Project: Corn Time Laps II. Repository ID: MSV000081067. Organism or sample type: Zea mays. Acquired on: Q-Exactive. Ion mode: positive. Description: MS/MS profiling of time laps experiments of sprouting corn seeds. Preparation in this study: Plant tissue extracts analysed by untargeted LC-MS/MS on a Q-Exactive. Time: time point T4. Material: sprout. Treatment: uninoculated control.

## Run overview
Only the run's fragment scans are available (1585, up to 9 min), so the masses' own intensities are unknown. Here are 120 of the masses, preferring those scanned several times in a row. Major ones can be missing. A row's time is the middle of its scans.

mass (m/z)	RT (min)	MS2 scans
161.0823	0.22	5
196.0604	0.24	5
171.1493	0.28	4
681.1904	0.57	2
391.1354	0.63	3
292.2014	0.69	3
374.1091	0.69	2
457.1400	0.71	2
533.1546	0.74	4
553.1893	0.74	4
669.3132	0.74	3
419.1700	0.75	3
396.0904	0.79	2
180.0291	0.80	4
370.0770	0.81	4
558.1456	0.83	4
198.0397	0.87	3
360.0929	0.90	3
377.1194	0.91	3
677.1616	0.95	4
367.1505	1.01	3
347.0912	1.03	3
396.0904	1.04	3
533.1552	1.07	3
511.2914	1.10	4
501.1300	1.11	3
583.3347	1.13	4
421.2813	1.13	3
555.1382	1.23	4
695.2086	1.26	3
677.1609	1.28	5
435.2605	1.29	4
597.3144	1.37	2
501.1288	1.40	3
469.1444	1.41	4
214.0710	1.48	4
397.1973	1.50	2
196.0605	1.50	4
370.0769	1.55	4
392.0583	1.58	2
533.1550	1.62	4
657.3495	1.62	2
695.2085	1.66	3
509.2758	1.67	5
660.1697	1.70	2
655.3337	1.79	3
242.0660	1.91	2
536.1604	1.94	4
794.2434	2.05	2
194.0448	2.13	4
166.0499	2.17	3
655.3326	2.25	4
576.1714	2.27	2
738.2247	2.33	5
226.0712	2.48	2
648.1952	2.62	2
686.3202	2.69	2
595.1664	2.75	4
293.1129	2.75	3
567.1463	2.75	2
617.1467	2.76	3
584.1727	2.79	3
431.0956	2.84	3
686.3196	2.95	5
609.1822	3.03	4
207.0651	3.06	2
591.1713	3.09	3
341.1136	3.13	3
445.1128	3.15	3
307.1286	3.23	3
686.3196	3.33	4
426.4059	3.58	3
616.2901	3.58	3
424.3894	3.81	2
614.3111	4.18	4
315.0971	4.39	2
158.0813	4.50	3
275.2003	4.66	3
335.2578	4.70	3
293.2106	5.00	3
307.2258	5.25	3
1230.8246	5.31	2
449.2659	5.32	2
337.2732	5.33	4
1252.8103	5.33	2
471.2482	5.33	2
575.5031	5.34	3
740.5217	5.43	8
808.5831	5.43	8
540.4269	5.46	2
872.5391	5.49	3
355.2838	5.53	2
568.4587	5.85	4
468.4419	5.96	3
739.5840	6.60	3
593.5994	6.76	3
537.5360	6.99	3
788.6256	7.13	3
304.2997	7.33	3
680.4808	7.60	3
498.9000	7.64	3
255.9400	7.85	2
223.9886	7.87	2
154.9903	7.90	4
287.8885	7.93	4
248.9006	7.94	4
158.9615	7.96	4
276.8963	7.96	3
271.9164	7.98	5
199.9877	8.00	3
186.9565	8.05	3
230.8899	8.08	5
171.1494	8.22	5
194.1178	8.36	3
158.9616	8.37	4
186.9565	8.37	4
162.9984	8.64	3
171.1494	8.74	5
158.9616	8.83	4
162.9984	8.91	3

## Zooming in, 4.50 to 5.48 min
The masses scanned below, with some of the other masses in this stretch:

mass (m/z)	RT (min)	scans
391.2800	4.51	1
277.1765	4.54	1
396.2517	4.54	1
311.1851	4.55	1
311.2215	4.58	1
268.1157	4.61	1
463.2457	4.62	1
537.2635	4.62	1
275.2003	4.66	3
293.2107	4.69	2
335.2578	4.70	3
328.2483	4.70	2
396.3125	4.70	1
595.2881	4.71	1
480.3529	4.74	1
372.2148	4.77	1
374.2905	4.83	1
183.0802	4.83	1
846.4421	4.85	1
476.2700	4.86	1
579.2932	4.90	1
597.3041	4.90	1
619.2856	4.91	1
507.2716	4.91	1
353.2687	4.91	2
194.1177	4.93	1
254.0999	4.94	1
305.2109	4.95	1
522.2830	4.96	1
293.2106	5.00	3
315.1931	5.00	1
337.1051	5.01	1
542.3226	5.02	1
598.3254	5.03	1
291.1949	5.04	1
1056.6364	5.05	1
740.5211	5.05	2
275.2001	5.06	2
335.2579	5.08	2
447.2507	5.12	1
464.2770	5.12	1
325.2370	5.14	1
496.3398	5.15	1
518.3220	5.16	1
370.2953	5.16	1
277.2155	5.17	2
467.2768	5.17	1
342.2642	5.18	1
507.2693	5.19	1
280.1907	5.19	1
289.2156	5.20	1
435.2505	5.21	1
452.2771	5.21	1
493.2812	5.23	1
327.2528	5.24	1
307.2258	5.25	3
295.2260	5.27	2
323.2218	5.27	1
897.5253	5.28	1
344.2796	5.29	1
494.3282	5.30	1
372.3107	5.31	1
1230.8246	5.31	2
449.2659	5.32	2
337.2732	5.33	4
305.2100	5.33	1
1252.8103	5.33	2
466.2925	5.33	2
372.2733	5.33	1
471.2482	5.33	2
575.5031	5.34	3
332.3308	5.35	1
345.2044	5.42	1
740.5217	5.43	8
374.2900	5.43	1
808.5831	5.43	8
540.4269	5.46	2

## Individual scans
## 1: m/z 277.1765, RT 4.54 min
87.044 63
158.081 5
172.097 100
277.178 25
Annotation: Best ion formula, uncertain: C12H25N2O5+. Estimated probability 0.90.
Fragment ions: 277.178 precursor; 172.097 C8H14NO3+ loss of C4H11NO2; 158.081 C7H12NO3+ loss of C5H13NO2; 87.044 C4H7O2+ loss of C8H18N2O3

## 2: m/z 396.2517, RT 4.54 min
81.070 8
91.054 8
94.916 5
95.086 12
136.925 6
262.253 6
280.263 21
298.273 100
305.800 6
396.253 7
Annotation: Ion C18H39NO6P+, likely [M+H]+ of C18H38NO6P; structure open. Estimated probability 0.75.
Fragment ions: 396.253 precursor; 298.273 C18H36NO2+ loss of H3PO4; 95.086 C7H11+; 91.054 C7H7+; 81.070 C6H9+

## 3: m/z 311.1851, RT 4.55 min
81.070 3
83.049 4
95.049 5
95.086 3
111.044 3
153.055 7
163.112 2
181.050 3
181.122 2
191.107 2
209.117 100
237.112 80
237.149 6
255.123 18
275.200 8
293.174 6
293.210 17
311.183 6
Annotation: Ion C17H27O5+, likely [M+H]+ of C17H26O5; structure open. Estimated probability 0.86.
Fragment ions: 311.183 precursor; 293.174 C17H25O4+ loss of H2O; 255.123 C13H19O5+ loss of C4H8; 237.149 C14H21O3+ loss of C3H6O2; 237.112 C13H17O4+ loss of C4H10O; 209.117 C12H17O3+ loss of C5H10O2; 153.055 C8H9O3+ loss of C9H18O2; 95.049 C6H7O+; 83.049 C5H7O+

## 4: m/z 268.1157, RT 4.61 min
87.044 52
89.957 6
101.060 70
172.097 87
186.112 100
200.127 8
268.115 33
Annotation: Best ion formula, uncertain: C11H19NNaO5+. This ion alone may not settle the call. Estimated probability 0.73.
Fragment ions: 268.115 precursor; 200.127 C10H18NO3+ loss of CHNaO2; 186.112 C9H16NO3+ loss of C2H3NaO2; 172.097 C8H14NO3+ loss of C3H5NaO2; 101.060 C5H9O2+ loss of C6H10NNaO3; 87.044 C4H7O2+ loss of C7H12NNaO3

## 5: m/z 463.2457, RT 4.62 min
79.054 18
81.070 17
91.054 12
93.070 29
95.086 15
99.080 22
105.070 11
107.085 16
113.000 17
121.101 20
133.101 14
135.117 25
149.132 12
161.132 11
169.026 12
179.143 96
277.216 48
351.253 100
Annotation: Best ion formula, uncertain: C24H40KO6+. This ion alone may not settle the call. Estimated probability 0.56.
Fragment ions: 351.253 C21H35O4+ loss of C3H5KO2; 277.216 C18H29O2+ loss of C6H11KO4; 179.143 C12H19O+; 169.026 C6H10KO3+; 161.132 C12H17+; 149.132 C11H17+; 135.117 C10H15+; 133.101 C10H13+; 121.101 C9H13+; 113.000 C3H6KO2+; 107.085 C8H11+; 105.070 C8H9+; 99.080 C6H11O+; 95.086 C7H11+; 93.070 C7H9+; 91.054 C7H7+; 81.070 C6H9+; 79.054 C6H7+

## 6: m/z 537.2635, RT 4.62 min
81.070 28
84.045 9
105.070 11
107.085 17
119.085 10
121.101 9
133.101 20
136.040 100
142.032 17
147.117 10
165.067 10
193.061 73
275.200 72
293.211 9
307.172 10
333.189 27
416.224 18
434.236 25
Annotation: Tentative formulas, best first: C27H41N2O7S+ 0.38. By mass alone: 147.117 C11H15+, 133.101 C10H13+, 121.101 C9H13+, 119.085 C9H11+, 107.085 C8H11+, 105.070 C8H9+, 84.045 C4H6NO+, 81.070 C6H9+.

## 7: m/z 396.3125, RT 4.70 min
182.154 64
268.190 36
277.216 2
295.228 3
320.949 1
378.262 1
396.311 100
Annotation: Tentative formulas, best first: C23H42NO4+ 0.42.

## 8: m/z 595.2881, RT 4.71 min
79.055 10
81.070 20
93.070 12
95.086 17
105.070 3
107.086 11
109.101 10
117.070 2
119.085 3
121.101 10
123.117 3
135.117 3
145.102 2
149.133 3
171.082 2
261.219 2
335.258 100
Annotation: Likely the lipid LPI 18:3 (C27H47O12P, [M+H]+). Estimated probability 0.74.
Fragment ions: 335.258 C21H35O3+; 121.101 C9H13+; 109.101 C8H13+; 107.086 C8H11+; 95.086 C7H11+; 93.070 C7H9+; 81.070 C6H9+; 79.055 C6H7+

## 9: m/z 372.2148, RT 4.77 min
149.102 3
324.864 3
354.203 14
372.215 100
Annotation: Best ion formula, uncertain: C20H31NNaO4+. Estimated probability 0.64.
Fragment ions: 372.215 precursor; 354.203 C20H29NNaO3+ loss of H2O

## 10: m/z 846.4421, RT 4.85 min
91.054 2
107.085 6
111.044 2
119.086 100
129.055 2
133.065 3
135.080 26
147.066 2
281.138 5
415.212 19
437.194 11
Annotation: By mass alone: 135.080 C9H11O+, 119.086 C9H11+, 107.085 C8H11+.

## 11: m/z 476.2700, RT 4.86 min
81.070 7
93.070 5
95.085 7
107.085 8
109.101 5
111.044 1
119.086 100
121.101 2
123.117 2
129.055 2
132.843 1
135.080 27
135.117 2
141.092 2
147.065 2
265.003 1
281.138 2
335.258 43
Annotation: By mass alone: 135.080 C9H11O+, 119.086 C9H11+, 109.101 C8H13+, 107.085 C8H11+, 95.085 C7H11+, 81.070 C6H9+.

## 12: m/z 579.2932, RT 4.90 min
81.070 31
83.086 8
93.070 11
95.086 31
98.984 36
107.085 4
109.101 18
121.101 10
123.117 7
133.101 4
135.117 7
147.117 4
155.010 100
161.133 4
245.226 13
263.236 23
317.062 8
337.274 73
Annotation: Best ion formula, uncertain: C27H48O11P+. Estimated probability 0.81. Class: Glycerophospholipids.
Fragment ions: 337.274 C21H37O3+; 317.062 C9H18O10P+; 263.236 C18H31O+; 245.226 C18H29+; 155.010 C3H8O5P+; 135.117 C10H15+; 123.117 C9H15+; 121.101 C9H13+; 109.101 C8H13+; 98.984 H4O4P+; 95.086 C7H11+; 93.070 C7H9+; 83.086 C6H11+; 81.070 C6H9+

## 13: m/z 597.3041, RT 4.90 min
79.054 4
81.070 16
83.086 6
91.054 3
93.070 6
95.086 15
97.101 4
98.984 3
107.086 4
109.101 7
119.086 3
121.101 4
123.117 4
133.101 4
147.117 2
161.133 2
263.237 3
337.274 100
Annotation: Tentatively the lipid LPI 18:2 (C27H49O12P, [M+H]+). Estimated probability 0.66.
Fragment ions: 337.274 C21H37O3+; 109.101 C8H13+; 97.101 C7H13+; 95.086 C7H11+; 93.070 C7H9+; 83.086 C6H11+; 81.070 C6H9+

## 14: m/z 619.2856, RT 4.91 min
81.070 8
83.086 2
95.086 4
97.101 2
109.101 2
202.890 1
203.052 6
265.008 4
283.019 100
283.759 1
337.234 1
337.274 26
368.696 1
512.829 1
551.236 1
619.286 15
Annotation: Elutes with scan 13, and the two masses fit one molecule, C27H49O12P, as [M+H]+ there and [M+Na]+ here. [M+Na]+ of LPI 18:2, C27H49O12P. Estimated probability 0.91.
Fragment ions: 619.286 precursor; 337.274 C21H37O3+; 283.019 C6H13NaO9P+; 81.070 C6H9+

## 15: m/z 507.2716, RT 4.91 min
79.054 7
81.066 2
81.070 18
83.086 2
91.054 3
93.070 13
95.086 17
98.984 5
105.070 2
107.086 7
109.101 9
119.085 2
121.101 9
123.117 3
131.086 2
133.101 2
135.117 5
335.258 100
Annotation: Tentatively the lipid LPG 18:3 (C24H43O9P, [M+H]+). Estimated probability 0.59.
Fragment ions: 335.258 C21H35O3+ loss of C3H9O6P; 135.117 C10H15+; 121.101 C9H13+; 109.101 C8H13+; 107.086 C8H11+; 98.984 H4O4P+; 95.086 C7H11+; 93.070 C7H9+; 81.070 C6H9+; 79.054 C6H7+

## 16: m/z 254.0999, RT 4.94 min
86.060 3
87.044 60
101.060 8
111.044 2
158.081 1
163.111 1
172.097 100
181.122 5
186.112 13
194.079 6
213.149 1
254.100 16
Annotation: [M+Na]+ of C10H17NO5; best candidate, uncertain: 2-[acetyl(2-acetyloxyethyl)amino]ethyl acetate, CC(=O)OCCN(CCOC(C)=O)C(C)=O. Estimated probability 0.65. Class: Carboxylic acids and derivatives.
Fragment ions: 254.100 precursor; 194.079 C8H13NNaO3+ loss of C2H4O2; 186.112 C9H16NO3+ loss of CHNaO2; 172.097 C8H14NO3+ loss of C2H3NaO2; 101.060 C5H9O2+ loss of C5H8NNaO3; 87.044 C4H7O2+ loss of C6H10NNaO3
Chance of each structure for C10H17NO5 [M+Na]+: 2-[acetyl(2-acetyloxyethyl)amino]ethyl acetate, CC(=O)OCCN(CCOC(C)=O)C(C)=O, p=0.65; not listed, p=0.35

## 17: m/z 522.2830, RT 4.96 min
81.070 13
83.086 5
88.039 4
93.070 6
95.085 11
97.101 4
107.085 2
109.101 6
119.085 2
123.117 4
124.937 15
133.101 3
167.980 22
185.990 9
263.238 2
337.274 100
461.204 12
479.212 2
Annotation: Composition C24H45NO9P+; not identified further. Estimated probability 0.96. Class: Glycerophospholipids. This scan alone may not settle the call.
Fragment ions: 337.274 C21H37O3+ loss of C3H8NO6P; 109.101 C8H13+; 97.101 C7H13+; 95.085 C7H11+; 93.070 C7H9+; 83.086 C6H11+; 81.070 C6H9+

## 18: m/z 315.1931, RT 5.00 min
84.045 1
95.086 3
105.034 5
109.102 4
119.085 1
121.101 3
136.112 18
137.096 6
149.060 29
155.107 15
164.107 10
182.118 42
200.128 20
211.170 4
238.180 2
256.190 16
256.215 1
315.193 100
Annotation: Best ion formula, uncertain: C18H28NaO3+.

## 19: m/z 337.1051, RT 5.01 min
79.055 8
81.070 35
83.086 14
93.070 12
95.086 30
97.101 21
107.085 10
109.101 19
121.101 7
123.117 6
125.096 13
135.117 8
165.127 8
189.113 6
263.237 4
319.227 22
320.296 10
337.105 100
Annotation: Ion C18H18NaO5+, likely [M+Na]+ of C18H18O5; structure open. This scan alone may not settle the call. Estimated probability 0.75.
Fragment ions: 337.105 precursor; 135.117 C10H15+; 125.096 C8H13O+; 121.101 C9H13+; 109.101 C8H13+; 107.085 C8H11+; 97.101 C7H13+; 95.086 C7H11+; 93.070 C7H9+; 83.086 C6H11+; 81.070 C6H9+; 79.055 C6H7+

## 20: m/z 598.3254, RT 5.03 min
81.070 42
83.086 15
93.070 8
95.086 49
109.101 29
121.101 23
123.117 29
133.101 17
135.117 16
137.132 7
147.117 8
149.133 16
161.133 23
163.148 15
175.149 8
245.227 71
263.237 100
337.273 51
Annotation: Tentatively the lipid SQMG 18:2 (C27H48O11S, [M+NH4]+). Estimated probability 0.57.
Fragment ions: 337.273 C21H37O3+; 263.237 C18H31O+; 245.227 C18H29+; 175.149 C13H19+; 163.148 C12H19+; 161.133 C12H17+; 149.133 C11H17+; 147.117 C11H15+; 137.132 C10H17+; 135.117 C10H15+; 133.101 C10H13+; 123.117 C9H15+; 121.101 C9H13+; 109.101 C8H13+; 95.086 C7H11+; 93.070 C7H9+; 83.086 C6H11+; 81.070 C6H9+

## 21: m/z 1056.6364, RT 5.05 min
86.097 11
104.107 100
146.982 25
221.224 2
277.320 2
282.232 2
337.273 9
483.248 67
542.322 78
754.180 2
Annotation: By mass alone: 104.107 C5H14NO+, 86.097 C5H12N+.

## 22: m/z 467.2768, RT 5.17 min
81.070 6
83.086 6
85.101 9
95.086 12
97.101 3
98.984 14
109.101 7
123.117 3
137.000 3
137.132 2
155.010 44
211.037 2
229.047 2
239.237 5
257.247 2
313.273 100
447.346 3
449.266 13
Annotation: Best ion formula, uncertain: C22H44O8P+. Estimated probability 0.68.
Fragment ions: 449.266 C22H42O7P+ loss of H2O; 313.273 C19H37O3+ loss of C3H7O5P; 239.237 C16H31O+; 155.010 C3H8O5P+; 109.101 C8H13+; 98.984 H4O4P+; 95.086 C7H11+; 85.101 C6H13+; 83.086 C6H11+; 81.070 C6H9+

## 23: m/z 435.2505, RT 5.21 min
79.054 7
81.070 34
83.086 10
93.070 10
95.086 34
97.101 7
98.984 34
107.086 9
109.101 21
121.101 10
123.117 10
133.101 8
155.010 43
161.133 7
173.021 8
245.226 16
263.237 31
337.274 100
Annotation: Tentatively the lipid LPA 18:2 (C21H39O7P, [M+H]+). Estimated probability 0.50.
Fragment ions: 337.274 C21H37O3+ loss of H3PO4; 263.237 C18H31O+ loss of C3H9O6P; 245.226 C18H29+; 173.021 C3H10O6P+; 161.133 C12H17+; 155.010 C3H8O5P+; 133.101 C10H13+; 123.117 C9H15+; 121.101 C9H13+; 109.101 C8H13+; 107.086 C8H11+; 98.984 H4O4P+; 97.101 C7H13+; 95.086 C7H11+; 93.070 C7H9+; 83.086 C6H11+; 81.070 C6H9+; 79.054 C6H7+

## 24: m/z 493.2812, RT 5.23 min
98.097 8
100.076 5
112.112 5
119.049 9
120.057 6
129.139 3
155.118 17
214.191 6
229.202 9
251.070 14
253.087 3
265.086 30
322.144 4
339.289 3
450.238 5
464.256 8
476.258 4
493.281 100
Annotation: Tentatively O=C1C2c3cc(ccc3OC2c2ccc(O)cc2)C2CC(O)=NCCCN1CCCCNCCCN2 or a related isomer (C28H36N4O4, [M+H]+). Estimated probability 0.52. Class: 2-arylbenzofuran flavonoids.
Fragment ions: 493.281 precursor; 464.256 C27H34N3O4+ loss of CH3N; 450.238 C26H32N3O4+ loss of C2H5N; 322.144 C20H20NO3+ loss of C8H17N3O; 265.086 C17H13O3+; 253.087 C16H13O3+; 251.070 C16H11O3+; 229.202 C11H25N4O+; 214.191 C11H24N3O+; 155.118 C8H15N2O+; 129.139 C7H17N2+; 120.057 C8H8O+•; 119.049 C8H7O+; 112.112 C7H14N+; 100.076 C5H10NO+; 98.097 C6H12N+
Chance of each structure for C28H36N4O4 [M+H]+: O=C1C2c3cc(ccc3OC2c2ccc(O)cc2)C2CC(O)=NCCCN1CCCCNCCCN2, p=0.35; O=C1CC2NCCCNCCCCN(CCCN1)C(=O)C=Cc1ccc(O)c(c1)Oc1ccc2cc1, p=0.12; O=C1CC2NCCCNCCCCN(CCCN1)C(=O)C1c3c(cccc32)OC1c1ccc(O)cc1, p=0.11; O=C1CC2NCCCCNCCCN(CCCN1)C(=O)C1c3cc2ccc3OC1c1ccc(O)cc1, p=0.06; not listed, p=0.36

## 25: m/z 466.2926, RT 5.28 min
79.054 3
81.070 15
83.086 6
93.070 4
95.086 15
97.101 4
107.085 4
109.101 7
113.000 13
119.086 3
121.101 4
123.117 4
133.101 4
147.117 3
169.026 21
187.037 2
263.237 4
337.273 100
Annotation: Tentatively CCCCCC=CCC=CCCCCCCCC(=O)OCC(O)COP(=O)(O)OC or a related isomer (C22H41O7P, [M+NH4]+). Estimated probability 0.52. Class: Glycerophospholipids.
Fragment ions: 337.273 C21H37O3+; 263.237 C18H31O+; 169.026 C4H10O5P+; 123.117 C9H15+; 113.000 CH6O4P+; 109.101 C8H13+; 97.101 C7H13+; 95.086 C7H11+; 93.070 C7H9+; 83.086 C6H11+; 81.070 C6H9+

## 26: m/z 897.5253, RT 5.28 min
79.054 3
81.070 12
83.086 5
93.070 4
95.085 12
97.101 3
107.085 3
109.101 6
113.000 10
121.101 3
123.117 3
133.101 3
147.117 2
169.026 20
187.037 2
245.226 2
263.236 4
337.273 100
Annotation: Appears at about the same time as scan 25, and together they fit one molecule, C22H41O7P, as [M+NH4]+ there and [2M+H]+ here. So this ion is probably C44H83O14P2+.
Fragment ions: 337.273 C21H37O3+; 169.026 C4H10O5P+; 113.000 CH6O4P+; 109.101 C8H13+; 95.085 C7H11+; 83.086 C6H11+; 81.070 C6H9+

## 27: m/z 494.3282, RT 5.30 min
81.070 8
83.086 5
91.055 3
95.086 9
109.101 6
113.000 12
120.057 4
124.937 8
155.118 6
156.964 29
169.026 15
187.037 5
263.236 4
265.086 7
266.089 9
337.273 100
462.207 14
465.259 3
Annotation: By mass alone: 155.118 C8H15N2O+, 109.101 C8H13+, 95.086 C7H11+, 83.086 C6H11+, 81.070 C6H9+.

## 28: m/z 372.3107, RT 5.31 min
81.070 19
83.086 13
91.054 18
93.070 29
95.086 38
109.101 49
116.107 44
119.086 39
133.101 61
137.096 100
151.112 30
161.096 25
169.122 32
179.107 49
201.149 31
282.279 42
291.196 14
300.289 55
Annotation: Best ion formula, uncertain: C21H42NO4+. Estimated probability 0.80.
Fragment ions: 300.289 C18H38NO2+ loss of C3H4O2; 282.279 C18H36NO+ loss of C3H6O3; 201.149 C11H21O3+ loss of C10H21NO; 179.107 C11H15O2+; 169.122 C10H17O2+; 161.096 C11H13O+; 151.112 C10H15O+; 137.096 C9H13O+; 133.101 C10H13+; 119.086 C9H11+; 116.107 C6H14NO+; 109.101 C8H13+; 95.086 C7H11+; 93.070 C7H9+; 91.054 C7H7+; 83.086 C6H11+; 81.070 C6H9+

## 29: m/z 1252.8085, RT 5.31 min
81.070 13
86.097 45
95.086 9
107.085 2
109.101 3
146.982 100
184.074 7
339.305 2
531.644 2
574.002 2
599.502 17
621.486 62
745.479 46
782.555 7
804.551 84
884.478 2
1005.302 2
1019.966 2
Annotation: By mass alone: 95.086 C7H11+, 86.097 C5H12N+, 81.070 C6H9+.

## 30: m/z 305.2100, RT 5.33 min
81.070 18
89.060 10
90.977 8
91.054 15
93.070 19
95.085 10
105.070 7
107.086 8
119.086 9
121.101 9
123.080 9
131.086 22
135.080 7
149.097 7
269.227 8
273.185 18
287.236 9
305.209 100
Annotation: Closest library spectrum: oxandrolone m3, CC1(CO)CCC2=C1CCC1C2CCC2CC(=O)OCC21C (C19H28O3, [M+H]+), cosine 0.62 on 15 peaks; too weak to name it. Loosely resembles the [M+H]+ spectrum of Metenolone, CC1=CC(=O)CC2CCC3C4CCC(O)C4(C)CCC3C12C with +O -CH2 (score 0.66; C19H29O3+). Tentative formulas, best first: C19H29O3+ 0.26. Mass differences fit CH4O to 273.185. By mass alone: 149.097 C10H13O+, 131.086 C10H11+, 121.101 C9H13+, 119.086 C9H11+, 107.086 C8H11+, 105.070 C8H9+, 95.085 C7H11+, 93.070 C7H9+, 91.054 C7H7+, 89.060 C4H9O2+, 81.070 C6H9+.

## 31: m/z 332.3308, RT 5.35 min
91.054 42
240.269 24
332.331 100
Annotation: [M]+ of C23H42N: Benzyl-dimethyl-tetradecylammonium, CCCCCCCCCCCCCC[N+](C)(C)Cc1ccccc1, or an isomer much like it. Estimated probability 0.97. Class: Benzene and substituted derivatives.
Fragment ions: 332.331 precursor; 240.269 C16H34N+ loss of C7H8; 91.054 C7H7+

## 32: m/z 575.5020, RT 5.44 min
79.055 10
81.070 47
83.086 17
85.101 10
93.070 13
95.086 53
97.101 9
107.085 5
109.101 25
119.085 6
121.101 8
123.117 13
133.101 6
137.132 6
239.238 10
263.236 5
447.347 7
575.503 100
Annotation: Tentative formulas, best first: C37H67O4+ 0.68. Under C37H67O4+: fragment formulas: 447.347 C28H47O4+, 263.236 C18H31O+, 239.238 C16H31O+, 137.132 C10H17+, 133.101 C10H13+, 123.117 C9H15+, 121.101 C9H13+, 119.085 C9H11+, 109.101 C8H13+, 107.085 C8H11+, 97.101 C7H13+, 95.086 C7H11+, 93.070 C7H9+, 85.101 C6H13+, 83.086 C6H11+, 81.070 C6H9+, 79.055 C6H7+.

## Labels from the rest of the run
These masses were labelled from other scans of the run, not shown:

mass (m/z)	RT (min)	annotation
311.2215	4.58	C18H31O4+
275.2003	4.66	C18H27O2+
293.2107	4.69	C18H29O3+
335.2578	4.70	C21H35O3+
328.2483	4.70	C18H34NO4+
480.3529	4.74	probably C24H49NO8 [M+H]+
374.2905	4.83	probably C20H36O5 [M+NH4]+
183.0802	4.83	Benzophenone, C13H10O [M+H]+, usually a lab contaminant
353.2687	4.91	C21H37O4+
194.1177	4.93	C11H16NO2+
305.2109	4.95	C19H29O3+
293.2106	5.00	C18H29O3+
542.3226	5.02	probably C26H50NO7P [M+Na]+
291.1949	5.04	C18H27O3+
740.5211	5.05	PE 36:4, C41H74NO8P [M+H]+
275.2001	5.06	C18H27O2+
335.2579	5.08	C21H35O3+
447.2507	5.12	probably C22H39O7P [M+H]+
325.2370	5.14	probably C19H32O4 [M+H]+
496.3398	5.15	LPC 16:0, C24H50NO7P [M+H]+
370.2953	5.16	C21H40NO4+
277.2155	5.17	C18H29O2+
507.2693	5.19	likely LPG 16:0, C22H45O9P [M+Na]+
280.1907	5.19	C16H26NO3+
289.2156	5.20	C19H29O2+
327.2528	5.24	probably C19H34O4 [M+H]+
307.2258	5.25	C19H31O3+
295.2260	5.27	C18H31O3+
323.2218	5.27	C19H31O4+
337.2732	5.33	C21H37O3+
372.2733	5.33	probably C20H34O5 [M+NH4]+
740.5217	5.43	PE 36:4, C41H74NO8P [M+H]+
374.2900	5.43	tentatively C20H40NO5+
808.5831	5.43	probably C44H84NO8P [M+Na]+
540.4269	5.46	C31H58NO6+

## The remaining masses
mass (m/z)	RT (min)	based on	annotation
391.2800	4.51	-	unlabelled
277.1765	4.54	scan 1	tentatively C12H25N2O5+
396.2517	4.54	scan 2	probably C18H38NO6P [M+H]+
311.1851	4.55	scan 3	probably C17H26O5 [M+H]+
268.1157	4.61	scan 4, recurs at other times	tentatively C11H19NNaO5+ (perhaps background, or a peak's tail)
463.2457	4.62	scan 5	tentatively C24H40KO6+
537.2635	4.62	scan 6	unlabelled
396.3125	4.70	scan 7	unlabelled
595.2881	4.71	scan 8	likely LPI 18:3, C27H47O12P [M+H]+
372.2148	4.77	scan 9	tentatively C20H31NNaO4+
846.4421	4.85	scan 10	unlabelled
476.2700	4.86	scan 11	unlabelled
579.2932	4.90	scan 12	tentatively C27H48O11P+
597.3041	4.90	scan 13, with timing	probably [M+H]+ of the molecule that gives 619.2856 (LPI 18:2)
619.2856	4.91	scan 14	LPI 18:2, C27H49O12P [M+Na]+
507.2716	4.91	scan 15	tentatively LPG 18:3, C24H43O9P [M+H]+
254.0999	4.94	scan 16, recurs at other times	tentatively 2-[acetyl(2-acetyloxyethyl)amino]ethyl acetate, C10H17NO5 [M+Na]+, usually a lab contaminant (perhaps background, or a peak's tail)
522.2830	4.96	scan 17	probably C24H45NO9P+
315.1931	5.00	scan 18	tentatively C18H28NaO3+
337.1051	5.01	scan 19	probably C18H18O5 [M+Na]+
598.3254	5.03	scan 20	tentatively SQMG 18:2, C27H48O11S [M+NH4]+
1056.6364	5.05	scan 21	unlabelled
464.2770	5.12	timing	probably [M+NH4]+ of the molecule that gives 447.2507 (C22H39O7P)
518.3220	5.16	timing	probably [M+Na]+ of the molecule that gives 496.3398 (LPC 16:0)
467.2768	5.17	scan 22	tentatively C22H44O8P+
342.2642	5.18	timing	probably [M+NH4]+ of the molecule that gives 325.2370 (C19H32O4)
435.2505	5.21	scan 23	tentatively LPA 18:2, C21H39O7P [M+H]+
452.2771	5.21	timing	probably [M+NH4]+ of the molecule that gives 435.2505 (tentatively LPA 18:2)
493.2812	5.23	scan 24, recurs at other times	tentatively O=C1C2c3cc(ccc3OC2c2ccc(O)cc2)C2CC(O)=NCCCN1CCCCNCCCN2 or an isomer, C28H36N4O4 [M+H]+ (perhaps background, or a peak's tail)
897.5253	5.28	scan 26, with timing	probably [2M+H]+ of the molecule that gives 466.2925 (tentatively CCCCCC=CCC=CCCCCCCCC(=O)OCC(O)COP(=O)(O)OC or an isomer)
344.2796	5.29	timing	probably [M+NH4]+ of the molecule that gives 327.2528 (C19H34O4)
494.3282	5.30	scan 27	unlabelled
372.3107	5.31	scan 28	tentatively C21H42NO4+
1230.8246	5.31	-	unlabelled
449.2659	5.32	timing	probably [M+H]+ of the molecule that gives 466.2925 (tentatively CCCCCC=CCC=CCCCCCCCC(=O)OCC(O)COP(=O)(O)OC or an isomer)
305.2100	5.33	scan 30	unlabelled
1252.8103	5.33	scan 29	unlabelled
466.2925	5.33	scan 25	tentatively CCCCCC=CCC=CCCCCCCCC(=O)OCC(O)COP(=O)(O)OC or an isomer, C22H41O7P [M+NH4]+
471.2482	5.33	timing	probably [M+Na]+ of the molecule that gives 466.2925 (tentatively CCCCCC=CCC=CCCCCCCCC(=O)OCC(O)COP(=O)(O)OC or an isomer)
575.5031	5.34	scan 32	unlabelled
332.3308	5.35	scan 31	Benzyl-dimethyl-tetradecylammonium or an isomer, C23H42N [M]+, usually a lab contaminant
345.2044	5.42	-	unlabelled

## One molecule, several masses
- At 4.91 min, 2 masses probably come from one molecule, LPI 18:2 (C27H49O12P): 619.2856 [M+Na]+ and 597.3041 [M+H]+.
- At 5.12 min, 2 masses probably come from one molecule, C22H39O7P: 447.2507 [M+H]+ and 464.2770 [M+NH4]+.
- At 5.14 min, 2 masses probably come from one molecule, C19H32O4: 325.2370 [M+H]+ and 342.2642 [M+NH4]+.
- At 5.15 min, 2 masses probably come from one molecule, LPC 16:0 (C24H50NO7P): 496.3398 [M+H]+ and 518.3220 [M+Na]+.
- At 5.21 min, 2 masses probably come from one molecule, tentatively LPA 18:2 (C21H39O7P): 435.2505 [M+H]+ and 452.2771 [M+NH4]+.
- At 5.24 min, 2 masses probably come from one molecule, C19H34O4: 327.2528 [M+H]+ and 344.2796 [M+NH4]+.
- At 5.33 min, 4 masses probably come from one molecule, tentatively CCCCCC=CCC=CCCCCCCCC(=O)OCC(O)COP(=O)(O)OC or an isomer (C22H41O7P): 466.2925 [M+NH4]+, 449.2659 [M+H]+, 471.2482 [M+Na]+ and 897.5253 [2M+H]+.